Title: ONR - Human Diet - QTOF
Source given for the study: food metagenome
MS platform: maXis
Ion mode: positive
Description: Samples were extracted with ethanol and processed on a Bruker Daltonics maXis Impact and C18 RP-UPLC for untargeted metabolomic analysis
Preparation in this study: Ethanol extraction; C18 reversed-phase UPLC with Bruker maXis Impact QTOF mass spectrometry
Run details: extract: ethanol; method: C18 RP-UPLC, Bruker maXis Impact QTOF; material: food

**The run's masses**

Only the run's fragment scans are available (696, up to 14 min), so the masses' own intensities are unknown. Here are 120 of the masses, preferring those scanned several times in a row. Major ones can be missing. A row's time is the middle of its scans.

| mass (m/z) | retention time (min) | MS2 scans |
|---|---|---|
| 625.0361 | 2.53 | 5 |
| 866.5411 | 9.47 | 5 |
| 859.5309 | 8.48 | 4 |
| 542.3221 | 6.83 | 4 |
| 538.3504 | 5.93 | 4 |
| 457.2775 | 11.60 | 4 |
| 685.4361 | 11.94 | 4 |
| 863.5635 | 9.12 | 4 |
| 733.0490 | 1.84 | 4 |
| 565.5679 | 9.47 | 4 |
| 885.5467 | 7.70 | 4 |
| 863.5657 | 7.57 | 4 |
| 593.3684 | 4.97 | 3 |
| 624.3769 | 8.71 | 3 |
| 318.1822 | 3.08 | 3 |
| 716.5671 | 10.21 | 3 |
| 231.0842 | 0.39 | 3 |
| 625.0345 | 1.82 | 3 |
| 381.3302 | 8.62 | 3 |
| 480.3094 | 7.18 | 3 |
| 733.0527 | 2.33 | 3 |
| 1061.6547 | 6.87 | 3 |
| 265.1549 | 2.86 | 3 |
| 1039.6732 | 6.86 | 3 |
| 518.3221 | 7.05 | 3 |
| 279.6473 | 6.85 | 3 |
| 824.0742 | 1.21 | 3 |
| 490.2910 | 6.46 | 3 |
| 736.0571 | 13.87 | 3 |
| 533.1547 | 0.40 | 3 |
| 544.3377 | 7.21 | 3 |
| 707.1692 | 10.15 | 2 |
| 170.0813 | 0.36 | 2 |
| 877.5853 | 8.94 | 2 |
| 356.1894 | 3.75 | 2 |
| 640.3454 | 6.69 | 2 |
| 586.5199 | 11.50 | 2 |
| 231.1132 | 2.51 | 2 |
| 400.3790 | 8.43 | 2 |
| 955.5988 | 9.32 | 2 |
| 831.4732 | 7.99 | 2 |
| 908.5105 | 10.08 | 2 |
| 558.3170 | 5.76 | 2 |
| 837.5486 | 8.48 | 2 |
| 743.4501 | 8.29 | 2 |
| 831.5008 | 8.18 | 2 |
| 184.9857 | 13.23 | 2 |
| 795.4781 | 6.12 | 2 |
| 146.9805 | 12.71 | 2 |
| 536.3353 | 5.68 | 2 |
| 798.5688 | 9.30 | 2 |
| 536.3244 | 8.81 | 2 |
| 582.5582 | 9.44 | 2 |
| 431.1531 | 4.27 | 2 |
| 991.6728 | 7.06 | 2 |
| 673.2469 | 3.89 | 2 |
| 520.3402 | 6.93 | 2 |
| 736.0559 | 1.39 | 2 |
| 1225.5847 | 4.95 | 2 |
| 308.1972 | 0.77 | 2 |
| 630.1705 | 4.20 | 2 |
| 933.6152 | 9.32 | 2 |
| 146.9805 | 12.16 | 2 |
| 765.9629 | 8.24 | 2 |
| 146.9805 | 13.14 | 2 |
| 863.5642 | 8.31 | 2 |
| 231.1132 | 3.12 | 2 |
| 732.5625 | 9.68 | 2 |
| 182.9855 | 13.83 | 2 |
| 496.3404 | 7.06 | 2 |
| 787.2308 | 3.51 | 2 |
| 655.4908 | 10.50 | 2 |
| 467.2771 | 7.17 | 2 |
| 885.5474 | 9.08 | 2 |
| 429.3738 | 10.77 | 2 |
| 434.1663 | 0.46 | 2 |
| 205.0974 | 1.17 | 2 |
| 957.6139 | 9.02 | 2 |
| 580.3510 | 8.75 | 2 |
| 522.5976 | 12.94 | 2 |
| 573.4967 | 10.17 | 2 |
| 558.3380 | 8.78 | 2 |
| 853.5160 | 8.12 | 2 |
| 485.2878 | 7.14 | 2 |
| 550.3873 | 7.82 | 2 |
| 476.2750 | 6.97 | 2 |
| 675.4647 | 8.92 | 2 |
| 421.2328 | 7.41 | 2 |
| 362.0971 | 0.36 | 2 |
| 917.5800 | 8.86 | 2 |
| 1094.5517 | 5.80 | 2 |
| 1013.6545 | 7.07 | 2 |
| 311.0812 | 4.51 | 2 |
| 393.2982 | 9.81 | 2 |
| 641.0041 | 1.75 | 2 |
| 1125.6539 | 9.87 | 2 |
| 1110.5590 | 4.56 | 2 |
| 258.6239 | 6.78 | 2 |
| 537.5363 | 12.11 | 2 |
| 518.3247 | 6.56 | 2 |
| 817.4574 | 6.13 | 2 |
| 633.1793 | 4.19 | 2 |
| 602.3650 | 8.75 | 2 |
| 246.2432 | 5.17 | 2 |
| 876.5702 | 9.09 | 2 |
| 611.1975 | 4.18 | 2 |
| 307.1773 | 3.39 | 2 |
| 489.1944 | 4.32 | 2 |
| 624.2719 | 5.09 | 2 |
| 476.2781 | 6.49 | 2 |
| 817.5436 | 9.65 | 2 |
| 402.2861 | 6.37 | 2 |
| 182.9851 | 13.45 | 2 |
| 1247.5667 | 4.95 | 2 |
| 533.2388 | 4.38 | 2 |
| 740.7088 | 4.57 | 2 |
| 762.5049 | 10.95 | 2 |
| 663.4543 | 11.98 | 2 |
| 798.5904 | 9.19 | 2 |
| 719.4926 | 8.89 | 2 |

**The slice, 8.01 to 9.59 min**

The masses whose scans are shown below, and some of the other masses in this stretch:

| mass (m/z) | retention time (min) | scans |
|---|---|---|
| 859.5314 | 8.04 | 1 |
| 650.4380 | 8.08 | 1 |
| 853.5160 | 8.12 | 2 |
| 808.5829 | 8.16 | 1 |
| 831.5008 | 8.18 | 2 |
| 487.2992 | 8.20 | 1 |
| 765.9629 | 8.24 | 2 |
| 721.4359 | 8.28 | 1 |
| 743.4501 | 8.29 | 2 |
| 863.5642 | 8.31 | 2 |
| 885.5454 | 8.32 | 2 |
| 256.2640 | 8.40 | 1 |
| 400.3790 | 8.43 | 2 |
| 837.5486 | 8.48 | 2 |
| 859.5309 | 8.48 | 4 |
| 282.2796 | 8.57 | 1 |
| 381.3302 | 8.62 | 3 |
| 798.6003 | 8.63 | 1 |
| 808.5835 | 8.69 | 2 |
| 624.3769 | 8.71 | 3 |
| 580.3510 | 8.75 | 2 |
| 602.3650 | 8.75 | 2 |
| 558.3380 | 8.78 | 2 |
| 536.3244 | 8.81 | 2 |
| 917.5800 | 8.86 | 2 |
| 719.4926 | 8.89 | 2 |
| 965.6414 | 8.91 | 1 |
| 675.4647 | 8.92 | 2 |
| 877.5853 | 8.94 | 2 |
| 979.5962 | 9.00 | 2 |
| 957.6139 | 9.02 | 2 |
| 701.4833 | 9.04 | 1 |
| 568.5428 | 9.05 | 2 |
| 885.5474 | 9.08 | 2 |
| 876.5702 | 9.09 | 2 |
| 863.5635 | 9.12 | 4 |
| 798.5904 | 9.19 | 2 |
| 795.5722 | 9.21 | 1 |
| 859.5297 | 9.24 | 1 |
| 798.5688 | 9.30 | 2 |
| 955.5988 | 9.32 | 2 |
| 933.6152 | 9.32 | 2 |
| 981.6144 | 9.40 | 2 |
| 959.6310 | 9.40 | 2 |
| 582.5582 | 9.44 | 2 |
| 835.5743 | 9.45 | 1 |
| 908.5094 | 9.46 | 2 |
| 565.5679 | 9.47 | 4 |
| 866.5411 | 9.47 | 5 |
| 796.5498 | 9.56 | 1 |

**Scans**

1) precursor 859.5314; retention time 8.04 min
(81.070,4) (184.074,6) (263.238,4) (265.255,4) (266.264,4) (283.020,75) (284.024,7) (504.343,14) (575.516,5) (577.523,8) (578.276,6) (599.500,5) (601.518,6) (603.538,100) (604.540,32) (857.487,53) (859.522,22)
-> Tentative composition C43H81NaO13P+.

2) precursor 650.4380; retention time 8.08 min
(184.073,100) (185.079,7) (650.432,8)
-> A weak lead: PC 25:1;O, C33H64NO9P, [M+H]+.

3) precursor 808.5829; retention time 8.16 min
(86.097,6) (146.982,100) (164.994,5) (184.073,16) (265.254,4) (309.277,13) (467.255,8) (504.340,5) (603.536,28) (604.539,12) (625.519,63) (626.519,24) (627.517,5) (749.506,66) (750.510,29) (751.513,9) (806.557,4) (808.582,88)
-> Likely formula C44H84NO8P ([M+Na]+, ion C44H84NNaO8P+). Likely class: Glycerophospholipids.

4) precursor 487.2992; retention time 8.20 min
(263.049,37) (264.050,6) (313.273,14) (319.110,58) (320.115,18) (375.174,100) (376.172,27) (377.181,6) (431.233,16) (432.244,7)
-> [M+H]+ of C29H43O4P; best candidate, uncertain: CC(C)(C)c1cc2c(c(C(C)(C)C)c1)OP(=O)(O)Oc1c(cc(C(C)(C)C)cc1C(C)(C)C)C2. Likely class: Organic phosphoric acids and derivatives.
Structure candidates for C29H43O4P [M+H]+, most likely first:
- CC(C)(C)c1cc2c(c(C(C)(C)C)c1)OP(=O)(O)Oc1c(cc(C(C)(C)C)cc1C(C)(C)C)C2 0.52
- CC(C)(C)c1ccc2c(C(C)(C)C)c1Cc1c(C(C)(C)C)ccc(c1C(C)(C)C)OP(=O)(O)O2 0.04
- COP1(=O)Oc2c(cc(C(C)(C)C)cc2C(C)(C)C)-c2cc(C(C)(C)C)cc(C(C)(C)C)c2O1 0.04
- CC(C)(C)c1cc2c(c(C(C)(C)C)c1)Cc1c(cc(C(C)(C)C)cc1C(C)(C)C)OP(=O)(O)O2 0.04
- something else 0.36

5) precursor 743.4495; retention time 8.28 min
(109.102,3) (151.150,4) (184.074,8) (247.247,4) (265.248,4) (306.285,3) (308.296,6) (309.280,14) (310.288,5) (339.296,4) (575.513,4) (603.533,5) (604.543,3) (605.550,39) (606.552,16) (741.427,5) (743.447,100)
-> Tentative composition C39H68O11P+. Another ion of the same compound would help confirm this.

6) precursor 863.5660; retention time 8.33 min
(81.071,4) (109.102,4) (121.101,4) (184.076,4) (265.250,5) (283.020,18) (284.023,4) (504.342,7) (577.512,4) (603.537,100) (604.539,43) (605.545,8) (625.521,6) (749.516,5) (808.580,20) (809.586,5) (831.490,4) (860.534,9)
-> Probably PI 36:2, C45H83O13P, as [M+H]+. Another ion of the same compound would help confirm this.

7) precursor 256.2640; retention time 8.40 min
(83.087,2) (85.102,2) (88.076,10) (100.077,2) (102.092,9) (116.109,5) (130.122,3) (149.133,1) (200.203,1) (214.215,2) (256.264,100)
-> Likely formula C16H33NO ([M+H]+, ion C16H34NO+). This scan alone may not settle the call.
Structure candidates for C16H33NO [M+H]+, most likely first:
- Palmitamide, CCCCCCCCCCCCCCCC(N)=O 0.31
- something else 0.69

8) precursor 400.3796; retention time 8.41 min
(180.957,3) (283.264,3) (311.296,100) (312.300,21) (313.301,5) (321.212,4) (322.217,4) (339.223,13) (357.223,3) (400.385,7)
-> Ion formula C24H50NO3+; adduct and structure open. This scan alone may not settle the call.

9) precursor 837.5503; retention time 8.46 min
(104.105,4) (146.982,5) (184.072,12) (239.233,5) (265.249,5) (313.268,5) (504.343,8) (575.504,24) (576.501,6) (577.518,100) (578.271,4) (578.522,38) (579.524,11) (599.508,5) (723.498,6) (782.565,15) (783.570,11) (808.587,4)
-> Tentative composition C43H82O13P+. Another ion of the same compound would help confirm this.

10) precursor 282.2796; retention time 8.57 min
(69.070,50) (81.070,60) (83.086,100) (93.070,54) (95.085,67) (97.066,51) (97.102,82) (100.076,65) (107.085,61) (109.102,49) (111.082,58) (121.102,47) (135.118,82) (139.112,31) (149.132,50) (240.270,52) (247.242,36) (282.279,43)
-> A weak lead: FA 18:1 amide, C18H35NO, [M+H]+.

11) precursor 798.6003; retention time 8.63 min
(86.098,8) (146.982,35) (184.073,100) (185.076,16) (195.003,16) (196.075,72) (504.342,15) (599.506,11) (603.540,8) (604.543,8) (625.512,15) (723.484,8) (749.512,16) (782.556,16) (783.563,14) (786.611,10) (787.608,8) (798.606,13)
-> Likely formula C45H84NO8P ([M+H]+, ion C45H85NO8P+).

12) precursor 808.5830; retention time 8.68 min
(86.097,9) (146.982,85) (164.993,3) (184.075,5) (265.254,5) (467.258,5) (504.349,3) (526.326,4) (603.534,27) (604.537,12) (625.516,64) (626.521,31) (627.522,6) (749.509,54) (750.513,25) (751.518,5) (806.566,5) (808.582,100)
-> Likely formula C44H84NO8P ([M+Na]+, ion C44H84NNaO8P+). Likely class: Glycerophospholipids.

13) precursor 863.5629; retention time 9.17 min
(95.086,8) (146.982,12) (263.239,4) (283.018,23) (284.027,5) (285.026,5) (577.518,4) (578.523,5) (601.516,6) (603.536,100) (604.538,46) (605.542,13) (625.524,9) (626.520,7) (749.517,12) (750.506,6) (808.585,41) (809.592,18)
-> Likely formula C45H83O13P ([M+H]+, ion C45H84O13P+). Likely class: Glycerophospholipids.

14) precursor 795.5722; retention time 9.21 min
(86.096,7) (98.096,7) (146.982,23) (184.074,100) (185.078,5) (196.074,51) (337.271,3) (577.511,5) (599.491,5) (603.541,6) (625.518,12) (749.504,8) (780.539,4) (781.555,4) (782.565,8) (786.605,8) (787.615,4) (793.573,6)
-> Tentative composition C45H81NO8P+. What was isolated is the M+1 isotope of that ion.

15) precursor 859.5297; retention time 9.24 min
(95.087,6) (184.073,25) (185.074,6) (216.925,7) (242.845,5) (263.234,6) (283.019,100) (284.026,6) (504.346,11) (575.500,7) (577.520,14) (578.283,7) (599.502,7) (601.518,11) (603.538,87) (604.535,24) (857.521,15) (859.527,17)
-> Tentative composition C43H81NaO13P+.

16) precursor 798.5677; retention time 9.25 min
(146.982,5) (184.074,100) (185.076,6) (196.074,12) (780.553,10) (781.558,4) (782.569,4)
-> Probably PC 36:4;O, C44H80NO9P, as [M+H]+. This scan alone may not settle the call.

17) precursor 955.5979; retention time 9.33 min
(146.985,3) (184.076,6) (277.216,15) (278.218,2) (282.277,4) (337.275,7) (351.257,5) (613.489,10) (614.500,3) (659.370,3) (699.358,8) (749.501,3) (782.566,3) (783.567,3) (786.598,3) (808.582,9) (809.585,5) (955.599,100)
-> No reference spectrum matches. Formula: undetermined.

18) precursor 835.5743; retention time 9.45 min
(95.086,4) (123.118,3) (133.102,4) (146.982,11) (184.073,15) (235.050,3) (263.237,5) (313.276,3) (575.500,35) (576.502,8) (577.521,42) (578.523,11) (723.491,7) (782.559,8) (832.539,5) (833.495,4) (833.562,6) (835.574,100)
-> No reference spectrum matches. Formula: undetermined. By mass alone: 133.102 C10H13+, 95.086 C7H11+.

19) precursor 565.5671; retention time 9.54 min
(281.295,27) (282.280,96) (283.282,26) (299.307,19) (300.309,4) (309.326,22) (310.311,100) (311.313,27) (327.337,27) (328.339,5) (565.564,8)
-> Tentatively N-[2-(hexadecanoylamino)ethyl]octadecanamide, CCCCCCCCCCCCCCCCCC(=O)NCCNC(=O)CCCCCCCCCCCCCCC or a related isomer (C36H72N2O2, [M+H]+). Likely class: Fatty Acyls.
Structure candidates for C36H72N2O2 [M+H]+, most likely first:
- N-[2-(hexadecanoylamino)ethyl]octadecanamide, CCCCCCCCCCCCCCCCCC(=O)NCCNC(=O)CCCCCCCCCCCCCCC 0.49
- something else 0.51

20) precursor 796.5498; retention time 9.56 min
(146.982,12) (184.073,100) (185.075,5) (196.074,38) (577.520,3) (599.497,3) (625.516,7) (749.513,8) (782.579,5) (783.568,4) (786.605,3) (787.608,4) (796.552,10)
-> Likely formula C44H78NO9P ([M+H]+, ion C44H79NO9P+). Likely class: Glycerophospholipids.

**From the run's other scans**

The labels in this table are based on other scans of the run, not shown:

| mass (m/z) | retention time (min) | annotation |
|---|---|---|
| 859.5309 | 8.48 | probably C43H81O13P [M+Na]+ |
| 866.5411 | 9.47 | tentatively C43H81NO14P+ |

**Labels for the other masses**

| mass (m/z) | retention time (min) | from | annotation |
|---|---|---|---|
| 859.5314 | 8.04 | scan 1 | tentatively C43H81NaO13P+ |
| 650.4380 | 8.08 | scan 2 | tentatively PC 25:1;O, C33H64NO9P [M+H]+ |
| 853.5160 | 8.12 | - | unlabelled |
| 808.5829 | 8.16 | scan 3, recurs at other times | probably C44H84NO8P [M+Na]+ (perhaps background, or a peak's tail) |
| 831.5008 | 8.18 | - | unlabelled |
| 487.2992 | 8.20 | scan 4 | tentatively CC(C)(C)c1cc2c(c(C(C)(C)C)c1)OP(=O)(O)Oc1c(cc(C(C)(C)C)cc1C(C)(C)C)C2, C29H43O4P [M+H]+, usually a lab contaminant |
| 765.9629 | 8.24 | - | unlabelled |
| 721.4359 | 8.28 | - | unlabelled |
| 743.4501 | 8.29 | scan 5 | tentatively C39H68O11P+ |
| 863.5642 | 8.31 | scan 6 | likely PI 36:2, C45H83O13P [M+H]+ |
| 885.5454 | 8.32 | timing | probably [M+Na]+ of the molecule that gives 863.5642 (likely PI 36:2) |
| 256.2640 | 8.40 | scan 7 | probably C16H33NO [M+H]+ |
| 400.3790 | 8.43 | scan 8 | probably C24H50NO3+ |
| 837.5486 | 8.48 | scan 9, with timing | probably [M+H]+ of the molecule that gives 859.5309 (C43H81O13P) |
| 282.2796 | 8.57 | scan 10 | tentatively FA 18:1 amide, C18H35NO [M+H]+, usually a lab contaminant |
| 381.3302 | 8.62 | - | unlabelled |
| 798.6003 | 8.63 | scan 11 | probably C45H84NO8P [M+H]+ |
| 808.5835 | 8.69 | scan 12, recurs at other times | probably C44H84NO8P [M+Na]+ (perhaps background, or a peak's tail) |
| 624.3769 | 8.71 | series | probably an ethoxylated polymer, one of a series 44.026 Da apart in neutral mass |
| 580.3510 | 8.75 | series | probably an ethoxylated polymer, one of a series 44.026 Da apart in neutral mass |
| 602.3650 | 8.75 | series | probably an ethoxylated polymer, one of a series 44.026 Da apart in neutral mass |
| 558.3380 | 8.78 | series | probably an ethoxylated polymer, one of a series 44.026 Da apart in neutral mass |
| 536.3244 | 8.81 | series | probably an ethoxylated polymer, one of a series 44.026 Da apart in neutral mass |
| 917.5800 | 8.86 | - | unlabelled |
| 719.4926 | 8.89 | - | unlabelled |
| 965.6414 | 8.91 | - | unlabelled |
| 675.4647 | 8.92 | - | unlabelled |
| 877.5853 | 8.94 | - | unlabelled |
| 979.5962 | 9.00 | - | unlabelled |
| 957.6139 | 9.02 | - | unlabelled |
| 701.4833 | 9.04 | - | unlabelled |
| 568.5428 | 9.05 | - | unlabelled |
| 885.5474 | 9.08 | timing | probably [M+Na]+ of the molecule that gives 863.5635 (C45H83O13P) |
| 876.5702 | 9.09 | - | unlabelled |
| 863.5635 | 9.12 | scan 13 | probably C45H83O13P [M+H]+ |
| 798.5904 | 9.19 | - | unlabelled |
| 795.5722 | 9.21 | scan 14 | perhaps an isotope peak of C45H81NO8P+ |
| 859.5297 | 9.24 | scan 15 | tentatively C43H81NaO13P+ |
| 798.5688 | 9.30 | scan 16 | likely PC 36:4;O, C44H80NO9P [M+H]+ |
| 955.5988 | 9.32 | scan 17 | unlabelled |
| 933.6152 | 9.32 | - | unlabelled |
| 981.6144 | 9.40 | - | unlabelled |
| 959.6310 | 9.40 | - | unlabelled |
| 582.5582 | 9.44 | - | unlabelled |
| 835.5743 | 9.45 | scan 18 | unlabelled |
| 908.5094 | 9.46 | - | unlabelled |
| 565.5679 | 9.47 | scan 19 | tentatively N-[2-(hexadecanoylamino)ethyl]octadecanamide or an isomer, C36H72N2O2 [M+H]+, usually a lab contaminant |
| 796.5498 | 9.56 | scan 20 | probably C44H78NO9P [M+H]+ |

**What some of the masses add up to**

- At 8.31 min, 2 masses probably come from one molecule, likely PI 36:2 (C45H83O13P): 863.5642 [M+H]+ and 885.5454 [M+Na]+.
- At 8.48 min, 2 masses probably come from one molecule, C43H81O13P: 859.5309 [M+Na]+ and 837.5486 [M+H]+.
- At 9.12 min, 2 masses probably come from one molecule, C45H83O13P: 863.5635 [M+H]+ and 885.5474 [M+Na]+.